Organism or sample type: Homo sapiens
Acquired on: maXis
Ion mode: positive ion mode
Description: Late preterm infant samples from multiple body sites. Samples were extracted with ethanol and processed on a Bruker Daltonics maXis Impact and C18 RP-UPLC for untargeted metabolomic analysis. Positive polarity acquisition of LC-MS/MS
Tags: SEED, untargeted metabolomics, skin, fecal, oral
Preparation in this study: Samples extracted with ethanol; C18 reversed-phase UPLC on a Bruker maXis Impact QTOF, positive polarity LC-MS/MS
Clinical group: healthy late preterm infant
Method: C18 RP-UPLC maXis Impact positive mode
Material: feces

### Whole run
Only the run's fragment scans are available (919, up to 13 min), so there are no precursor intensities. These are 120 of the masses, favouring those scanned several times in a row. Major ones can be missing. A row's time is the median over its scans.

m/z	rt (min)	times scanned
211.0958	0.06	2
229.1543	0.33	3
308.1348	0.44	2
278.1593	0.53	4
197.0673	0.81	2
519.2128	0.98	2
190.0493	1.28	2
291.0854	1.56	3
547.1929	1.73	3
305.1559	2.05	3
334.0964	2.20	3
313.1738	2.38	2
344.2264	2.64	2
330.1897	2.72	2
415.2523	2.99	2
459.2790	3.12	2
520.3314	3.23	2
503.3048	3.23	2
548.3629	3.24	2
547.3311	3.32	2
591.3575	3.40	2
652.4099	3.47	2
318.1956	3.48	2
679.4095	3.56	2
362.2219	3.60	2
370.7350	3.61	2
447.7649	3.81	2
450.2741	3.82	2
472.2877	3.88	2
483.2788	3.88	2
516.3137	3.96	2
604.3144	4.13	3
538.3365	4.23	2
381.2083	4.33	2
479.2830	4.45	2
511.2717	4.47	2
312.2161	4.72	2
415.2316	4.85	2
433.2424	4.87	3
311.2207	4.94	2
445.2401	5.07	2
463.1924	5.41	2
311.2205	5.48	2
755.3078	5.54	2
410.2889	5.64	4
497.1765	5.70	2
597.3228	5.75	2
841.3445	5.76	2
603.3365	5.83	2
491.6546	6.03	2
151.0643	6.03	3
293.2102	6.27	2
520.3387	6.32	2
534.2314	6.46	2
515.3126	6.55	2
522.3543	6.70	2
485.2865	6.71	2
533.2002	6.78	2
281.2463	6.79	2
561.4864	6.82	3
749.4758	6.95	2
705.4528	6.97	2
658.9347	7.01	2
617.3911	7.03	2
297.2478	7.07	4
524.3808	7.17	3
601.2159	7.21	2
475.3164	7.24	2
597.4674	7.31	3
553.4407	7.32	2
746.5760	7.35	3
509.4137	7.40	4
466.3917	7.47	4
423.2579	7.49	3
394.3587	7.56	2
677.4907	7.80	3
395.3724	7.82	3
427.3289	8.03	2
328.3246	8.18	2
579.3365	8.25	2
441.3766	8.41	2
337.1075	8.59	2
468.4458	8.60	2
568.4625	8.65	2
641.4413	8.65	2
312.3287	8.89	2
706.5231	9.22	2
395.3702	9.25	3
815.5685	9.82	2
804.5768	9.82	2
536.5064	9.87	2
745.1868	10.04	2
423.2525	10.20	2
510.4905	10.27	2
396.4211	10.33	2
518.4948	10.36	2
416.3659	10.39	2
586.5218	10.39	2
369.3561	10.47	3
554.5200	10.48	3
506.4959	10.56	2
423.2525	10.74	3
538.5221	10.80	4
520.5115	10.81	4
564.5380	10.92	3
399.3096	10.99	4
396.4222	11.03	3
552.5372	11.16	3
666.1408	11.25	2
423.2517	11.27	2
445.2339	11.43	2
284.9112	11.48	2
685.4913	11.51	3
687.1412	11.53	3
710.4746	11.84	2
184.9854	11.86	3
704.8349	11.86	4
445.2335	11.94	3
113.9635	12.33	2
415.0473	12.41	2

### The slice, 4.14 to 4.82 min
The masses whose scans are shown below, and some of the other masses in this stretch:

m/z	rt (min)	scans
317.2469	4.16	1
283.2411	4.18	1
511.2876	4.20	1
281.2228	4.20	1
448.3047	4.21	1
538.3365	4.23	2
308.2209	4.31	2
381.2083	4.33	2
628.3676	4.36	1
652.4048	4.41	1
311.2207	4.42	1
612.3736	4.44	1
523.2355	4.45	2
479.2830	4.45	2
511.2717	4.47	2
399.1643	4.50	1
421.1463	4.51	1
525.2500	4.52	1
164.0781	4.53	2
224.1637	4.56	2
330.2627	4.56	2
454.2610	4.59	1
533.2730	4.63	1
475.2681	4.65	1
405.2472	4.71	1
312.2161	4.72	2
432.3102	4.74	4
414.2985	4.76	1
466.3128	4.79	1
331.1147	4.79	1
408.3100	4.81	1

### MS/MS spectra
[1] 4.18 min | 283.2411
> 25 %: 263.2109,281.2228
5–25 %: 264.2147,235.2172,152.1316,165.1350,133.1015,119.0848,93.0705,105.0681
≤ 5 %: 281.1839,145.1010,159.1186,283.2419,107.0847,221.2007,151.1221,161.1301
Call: The ion is C21H31+. Another ion of the same compound would help confirm this. Much of the strong signal is not assigned to this ion.

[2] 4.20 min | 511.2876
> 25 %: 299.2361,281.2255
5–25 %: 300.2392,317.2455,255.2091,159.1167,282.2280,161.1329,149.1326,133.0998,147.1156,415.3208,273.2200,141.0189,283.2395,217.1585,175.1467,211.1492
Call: [M+H]+ of C27H42O9; a weak lead is 17alpha-hydroxypregnanolone glucuronide, CC(=O)C1(O)CCC2C3CCC4CC(OC5OC(C(=O)O)C(O)C(O)C5O)CCC4(C)C3CCC21C or something close to it. Class: Steroids and steroid derivatives.
Candidates for C27H42O9 [M+H]+, with the chance of each:
  0.41 17alpha-hydroxypregnanolone glucuronide, CC(=O)C1(O)CCC2C3CCC4CC(OC5OC(C(=O)O)C(O)C(O)C5O)CCC4(C)C3CCC21C
  0.06 CC12CCC(O)CC1CCC1C2CCC2(C)C(C(=O)COC3OC(C(=O)O)C(O)C(O)C3O)CCC12
  0.53 other

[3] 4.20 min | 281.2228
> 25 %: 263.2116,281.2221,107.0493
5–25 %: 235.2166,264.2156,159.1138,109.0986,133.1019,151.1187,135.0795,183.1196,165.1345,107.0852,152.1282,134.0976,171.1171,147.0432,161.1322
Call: Losses from the precursor: H2O to 263.2116, CH2O2 to 235.2166. Likely formula C16H28N2O2 ([M+H]+, ion C16H29N2O2+). A better scan would help confirm this.

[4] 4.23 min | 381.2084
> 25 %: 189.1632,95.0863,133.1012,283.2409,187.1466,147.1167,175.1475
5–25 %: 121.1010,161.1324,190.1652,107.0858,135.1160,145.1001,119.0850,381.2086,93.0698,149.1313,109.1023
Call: Fragments: 283.2409 C21H31+, 189.1632 C14H21+, 175.1475 C13H19+, 147.1167 C11H15+, 133.1012 C10H13+, 95.0863 C7H11+. Tentative composition C21H33O4S+. Class: Steroids and steroid derivatives.

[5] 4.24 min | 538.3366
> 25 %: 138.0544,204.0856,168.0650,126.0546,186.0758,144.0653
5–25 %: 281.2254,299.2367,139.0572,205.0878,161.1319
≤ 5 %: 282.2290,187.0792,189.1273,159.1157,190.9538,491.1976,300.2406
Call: Likely formula C29H47NO8 ([M+H]+, ion C29H48NO8+).

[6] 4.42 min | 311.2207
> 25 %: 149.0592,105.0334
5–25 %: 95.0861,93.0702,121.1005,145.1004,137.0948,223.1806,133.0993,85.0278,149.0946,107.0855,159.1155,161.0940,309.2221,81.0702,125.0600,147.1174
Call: The ion is C18H31O4+. A better scan would help confirm this.

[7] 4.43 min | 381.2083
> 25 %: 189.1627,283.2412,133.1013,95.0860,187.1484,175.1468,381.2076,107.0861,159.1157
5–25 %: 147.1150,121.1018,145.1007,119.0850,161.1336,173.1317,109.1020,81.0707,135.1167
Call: Assigned ions: 283.2412 C21H31+, 189.1627 C14H21+, 133.1013 C10H13+. Tentative composition C21H33O4S+. Class: Steroids and steroid derivatives.

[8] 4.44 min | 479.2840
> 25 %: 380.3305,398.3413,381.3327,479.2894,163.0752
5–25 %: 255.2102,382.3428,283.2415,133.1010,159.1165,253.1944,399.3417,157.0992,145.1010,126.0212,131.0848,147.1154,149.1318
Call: Tentative composition C24H39N4O6+. This spectrum alone may not be enough to confirm it. Much of the strong signal is not assigned to this ion.

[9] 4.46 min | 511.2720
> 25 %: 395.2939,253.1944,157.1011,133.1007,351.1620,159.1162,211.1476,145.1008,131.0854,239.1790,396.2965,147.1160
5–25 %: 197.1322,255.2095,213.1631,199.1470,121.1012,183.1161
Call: Fragment formulas: 351.1620 C19H27O4S+, 253.1944 C19H25+, 211.1476 C16H19+, 159.1162 C12H15+, 157.1011 C12H13+, 133.1007 C10H13+. Likely formula C27H42O7S ([M+H]+, ion C27H43O7S+). Class: Steroids and steroid derivatives.

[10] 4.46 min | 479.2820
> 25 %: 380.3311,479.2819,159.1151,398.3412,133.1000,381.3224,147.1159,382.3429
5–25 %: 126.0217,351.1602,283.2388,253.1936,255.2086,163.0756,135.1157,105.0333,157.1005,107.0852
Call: By mass alone: 157.1005 C12H13+, 147.1159 C11H15+, 107.0852 C8H11+.

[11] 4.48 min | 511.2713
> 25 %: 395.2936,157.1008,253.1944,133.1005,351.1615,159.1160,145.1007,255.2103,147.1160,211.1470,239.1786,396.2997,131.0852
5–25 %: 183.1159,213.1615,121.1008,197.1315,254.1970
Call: Likely formula C27H42O7S ([M+H]+, ion C27H43O7S+). Class: Steroids and steroid derivatives.

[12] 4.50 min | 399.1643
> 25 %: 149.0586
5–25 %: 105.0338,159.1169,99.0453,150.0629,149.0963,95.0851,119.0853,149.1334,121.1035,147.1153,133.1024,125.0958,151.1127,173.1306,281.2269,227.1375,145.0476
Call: Likely formula C19H26O9 ([M+H]+, ion C19H27O9+). Class: Benzene and substituted derivatives. A better scan would help confirm this.
Candidates for C19H26O9 [M+H]+, with the chance of each:
  0.12 O=C(CCC(=O)OCCOCCOC(=O)c1ccccc1)OCCOCCO (in silico)
  0.03 O=C(O)CCC(=O)OCCOCCOCCOCCOC(=O)c1ccccc1 (in silico)
  0.85 other

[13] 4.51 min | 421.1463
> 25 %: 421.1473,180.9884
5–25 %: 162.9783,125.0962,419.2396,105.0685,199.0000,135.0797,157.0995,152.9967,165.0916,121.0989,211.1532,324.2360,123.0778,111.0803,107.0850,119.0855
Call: Appears at about the same time as scan 12, and together they fit one molecule, C19H26O9, as [M+H]+ there and [M+Na]+ here. That would make the ion C19H26NaO9+.

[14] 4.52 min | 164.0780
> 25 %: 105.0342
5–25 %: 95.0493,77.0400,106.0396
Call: Tentative composition C10H11O2+. The selected precursor is its M+1 isotope peak.

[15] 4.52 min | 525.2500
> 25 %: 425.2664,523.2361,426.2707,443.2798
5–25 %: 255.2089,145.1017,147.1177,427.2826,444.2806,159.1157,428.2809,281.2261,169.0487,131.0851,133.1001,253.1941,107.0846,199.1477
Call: By mass alone: 131.0851 C10H11+, 107.0846 C8H11+.

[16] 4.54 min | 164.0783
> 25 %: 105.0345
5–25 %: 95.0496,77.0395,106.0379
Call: The ion is C10H11O2+. The selected precursor is its M+1 isotope peak.

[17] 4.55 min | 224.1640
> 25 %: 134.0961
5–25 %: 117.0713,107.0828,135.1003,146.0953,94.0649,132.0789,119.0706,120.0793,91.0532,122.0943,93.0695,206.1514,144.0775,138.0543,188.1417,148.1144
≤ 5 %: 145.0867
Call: Tentative composition C13H22NO2+. This spectrum alone may not be enough to confirm it.

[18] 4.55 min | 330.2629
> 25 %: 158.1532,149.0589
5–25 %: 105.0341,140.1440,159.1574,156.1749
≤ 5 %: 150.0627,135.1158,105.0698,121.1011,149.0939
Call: Likely formula C18H35NO4 ([M+H]+, ion C18H36NO4+). A better scan would help confirm this.

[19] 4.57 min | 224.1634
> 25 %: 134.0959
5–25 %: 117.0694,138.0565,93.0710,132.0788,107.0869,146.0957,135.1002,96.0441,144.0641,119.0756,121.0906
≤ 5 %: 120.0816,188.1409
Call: Tentative composition C13H22NO2+. This spectrum alone may not be enough to confirm it.

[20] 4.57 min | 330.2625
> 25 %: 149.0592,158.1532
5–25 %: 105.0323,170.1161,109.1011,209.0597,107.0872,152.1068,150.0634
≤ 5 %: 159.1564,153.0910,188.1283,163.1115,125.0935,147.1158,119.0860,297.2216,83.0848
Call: Tentative composition C18H36NO4+.

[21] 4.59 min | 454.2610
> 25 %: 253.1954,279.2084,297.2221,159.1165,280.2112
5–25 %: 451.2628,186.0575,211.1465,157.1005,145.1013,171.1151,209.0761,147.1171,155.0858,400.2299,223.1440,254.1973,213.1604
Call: Losses from the precursor: 3 H2O to 400.2299. Likely formula C24H39NO5S ([M+H]+, ion C24H40NO5S+). Class: Steroids and steroid derivatives.

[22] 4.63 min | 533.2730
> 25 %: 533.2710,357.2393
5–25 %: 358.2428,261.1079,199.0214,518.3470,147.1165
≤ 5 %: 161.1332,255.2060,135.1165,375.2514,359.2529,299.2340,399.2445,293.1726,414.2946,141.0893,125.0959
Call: Likely formula C27H42O9 ([M+Na]+, ion C27H42NaO9+). Class: Steroids and steroid derivatives. A better scan would help confirm this.
Candidates for C27H42O9 [M+Na]+, with the chance of each:
  0.06 17alpha-hydroxypregnanolone glucuronide, CC(=O)C1(O)CCC2C3CCC4CC(OC5OC(C(=O)O)C(O)C(O)C5O)CCC4(C)C3CCC21C
  0.05 CC12CCC(O)CC1CCC1C2CCC2(C)C(C(=O)COC3OC(C(=O)O)C(O)C(O)C3O)CCC12
  0.89 other

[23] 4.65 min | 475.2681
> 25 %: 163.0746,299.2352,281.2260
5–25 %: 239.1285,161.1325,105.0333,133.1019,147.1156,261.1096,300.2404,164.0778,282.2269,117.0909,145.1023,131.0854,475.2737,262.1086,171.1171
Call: Losses from the precursor: C6H8O6 to 299.2352. Peaks explained: 299.2352 C21H31O+, 281.2260 C21H29+, 239.1285 C13H19O4+, 163.0746 C10H11O2+. Tentative composition C27H39O7+.

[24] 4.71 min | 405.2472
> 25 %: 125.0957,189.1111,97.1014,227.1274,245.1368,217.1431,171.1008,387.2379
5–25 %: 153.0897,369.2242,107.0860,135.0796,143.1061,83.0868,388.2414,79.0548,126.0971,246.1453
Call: Losses from the precursor: H2O to 387.2379. Assigned product ions: 227.1274 C12H19O4+, 189.1111 C9H17O4+, 125.0957 C8H13O+, 97.1014 C7H13+. Tentative composition C20H37O8+.

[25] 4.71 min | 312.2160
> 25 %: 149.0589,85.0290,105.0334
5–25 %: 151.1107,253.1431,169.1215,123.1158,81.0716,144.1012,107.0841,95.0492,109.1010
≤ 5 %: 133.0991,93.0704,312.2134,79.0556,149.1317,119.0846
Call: Assigned ions: 253.1431 C14H21O4+, 169.1215 C10H17O2+, 151.1107 C10H15O+, 149.0589 C9H9O2+, 105.0334 C7H5O+, 85.0290 C4H5O2+. Level 3: CAR 10:2 | C17H29NO4 | [M+H]+. Double-bond position and branching are not determined.

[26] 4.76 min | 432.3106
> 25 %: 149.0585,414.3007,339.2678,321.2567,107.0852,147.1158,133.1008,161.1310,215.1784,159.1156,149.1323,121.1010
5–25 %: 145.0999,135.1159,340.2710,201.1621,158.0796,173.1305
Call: Losses from the precursor: H2O to 414.3007. Tentatively glycodeoxycholic acid, CC(CCC(=O)NCC(=O)O)C1CCC2C3CCC4CC(O)CCC4(C)C3CC(O)C12C (C26H43NO5, [M+H-H2O]+). Class: Steroids and steroid derivatives.
Candidates for C26H43NO5 [M+H-H2O]+, with the chance of each:
  0.57 glycodeoxycholic acid, CC(CCC(=O)NCC(=O)O)C1CCC2C3CCC4CC(O)CCC4(C)C3CC(O)C12C
  0.07 Glycoursodeoxycholic acid, CC(CCC(=O)NCC(=O)O)C1CCC2C3C(O)CC4CC(O)CCC4(C)C3CCC12C
  0.36 other

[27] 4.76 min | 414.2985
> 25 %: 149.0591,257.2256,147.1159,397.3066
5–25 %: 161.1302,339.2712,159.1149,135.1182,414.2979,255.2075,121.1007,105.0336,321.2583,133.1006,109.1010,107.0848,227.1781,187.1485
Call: Comes out with scan 26, and together they fit one molecule, C26H43NO5, as [M+H-H2O]+ there and [M+H-2H2O]+ here. The ion is then C26H40NO3+.

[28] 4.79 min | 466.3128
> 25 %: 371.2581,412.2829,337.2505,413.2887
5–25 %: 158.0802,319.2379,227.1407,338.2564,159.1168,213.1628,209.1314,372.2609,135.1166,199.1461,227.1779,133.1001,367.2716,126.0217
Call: Losses from the precursor: 3 H2O to 412.2829. [M+H]+ of C26H43NO6; probably glycocholic acid, CC(CCC(=O)NCC(=O)O)C1CCC2C3C(O)CC4CC(O)CCC4(C)C3CC(O)C12C or a near isomer. Class: Steroids and steroid derivatives.
Candidates for C26H43NO6 [M+H]+, with the chance of each:
  0.14 glycocholic acid, CC(CCC(=O)NCC(=O)O)C1CCC2C3C(O)CC4CC(O)CCC4(C)C3CC(O)C12C
  0.09 CC(CCC(=O)NCC(=O)O)C1CCC2C3(O)CCC4CC(O)CCC4(C)C3CC(O)C12C
  0.03 CC(CCC(=O)NCC(=O)O)C1CCC2C3CC(O)C4CC(O)CCC4(C)C3CC(O)C12C
  0.74 other

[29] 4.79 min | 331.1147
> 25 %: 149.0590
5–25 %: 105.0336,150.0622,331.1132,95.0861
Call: Likely formula C16H20O6 ([M+Na]+, ion C16H20NaO6+).
Candidates for C16H20O6 [M+Na]+, with the chance of each:
  0.09 2-[2-(2-prop-2-enoyloxyethoxy)ethoxy]ethyl benzoate, C=CC(=O)OCCOCCOCCOC(=O)c1ccccc1
  0.08 CCOC(=O)CC1(C2(c3ccccc3)OCCO2)OCCO1
  0.83 other

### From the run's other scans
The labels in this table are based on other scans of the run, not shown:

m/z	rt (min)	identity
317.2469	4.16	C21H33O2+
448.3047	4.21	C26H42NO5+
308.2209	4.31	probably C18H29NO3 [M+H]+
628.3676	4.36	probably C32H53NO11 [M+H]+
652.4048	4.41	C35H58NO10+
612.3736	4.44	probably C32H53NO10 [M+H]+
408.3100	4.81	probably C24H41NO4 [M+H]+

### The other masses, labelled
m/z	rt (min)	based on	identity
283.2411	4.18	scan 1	probably C21H31+ (the spectrum may be mixed)
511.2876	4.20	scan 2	tentatively 17alpha-hydroxypregnanolone glucuronide or an isomer, C27H42O9 [M+H]+
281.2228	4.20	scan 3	probably C16H28N2O2 [M+H]+
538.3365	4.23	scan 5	probably C29H47NO8 [M+H]+
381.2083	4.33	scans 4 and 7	tentatively C21H33O4S+
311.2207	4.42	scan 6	probably C18H31O4+
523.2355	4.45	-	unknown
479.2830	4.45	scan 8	tentatively C24H39N4O6+ (the spectrum may be mixed)
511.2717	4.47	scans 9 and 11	probably C27H42O7S [M+H]+
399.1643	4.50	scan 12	probably C19H26O9 [M+H]+
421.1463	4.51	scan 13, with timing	probably [M+Na]+ of the molecule that gives 399.1643 (C19H26O9)
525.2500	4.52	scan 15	unknown
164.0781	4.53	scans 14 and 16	perhaps an isotope peak of C10H11O2+
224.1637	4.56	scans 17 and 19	tentatively C13H22NO2+
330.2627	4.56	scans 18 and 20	probably C18H35NO4 [M+H]+
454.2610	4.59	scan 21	probably C24H39NO5S [M+H]+
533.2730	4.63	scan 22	probably C27H42O9 [M+Na]+
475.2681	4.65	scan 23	tentatively C27H39O7+
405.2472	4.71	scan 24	tentatively C20H37O8+
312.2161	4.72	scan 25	CAR 10:2, C17H29NO4 [M+H]+
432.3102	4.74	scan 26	tentatively glycodeoxycholic acid, C26H43NO5 [M+H-H2O]+
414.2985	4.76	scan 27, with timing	probably [M+H-2H2O]+ of the molecule that gives 432.3102 (tentatively glycodeoxycholic acid)
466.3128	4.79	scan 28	likely glycocholic acid or an isomer, C26H43NO6 [M+H]+
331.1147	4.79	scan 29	probably C16H20O6 [M+Na]+

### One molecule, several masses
- At 4.50 min, 2 masses probably come from one molecule, C19H26O9: 399.1643 [M+H]+ and 421.1463 [M+Na]+.
- At 4.74 min, 2 masses probably come from one molecule, tentatively glycodeoxycholic acid (C26H43NO5): 432.3102 [M+H-H2O]+ and 414.2985 [M+H-2H2O]+.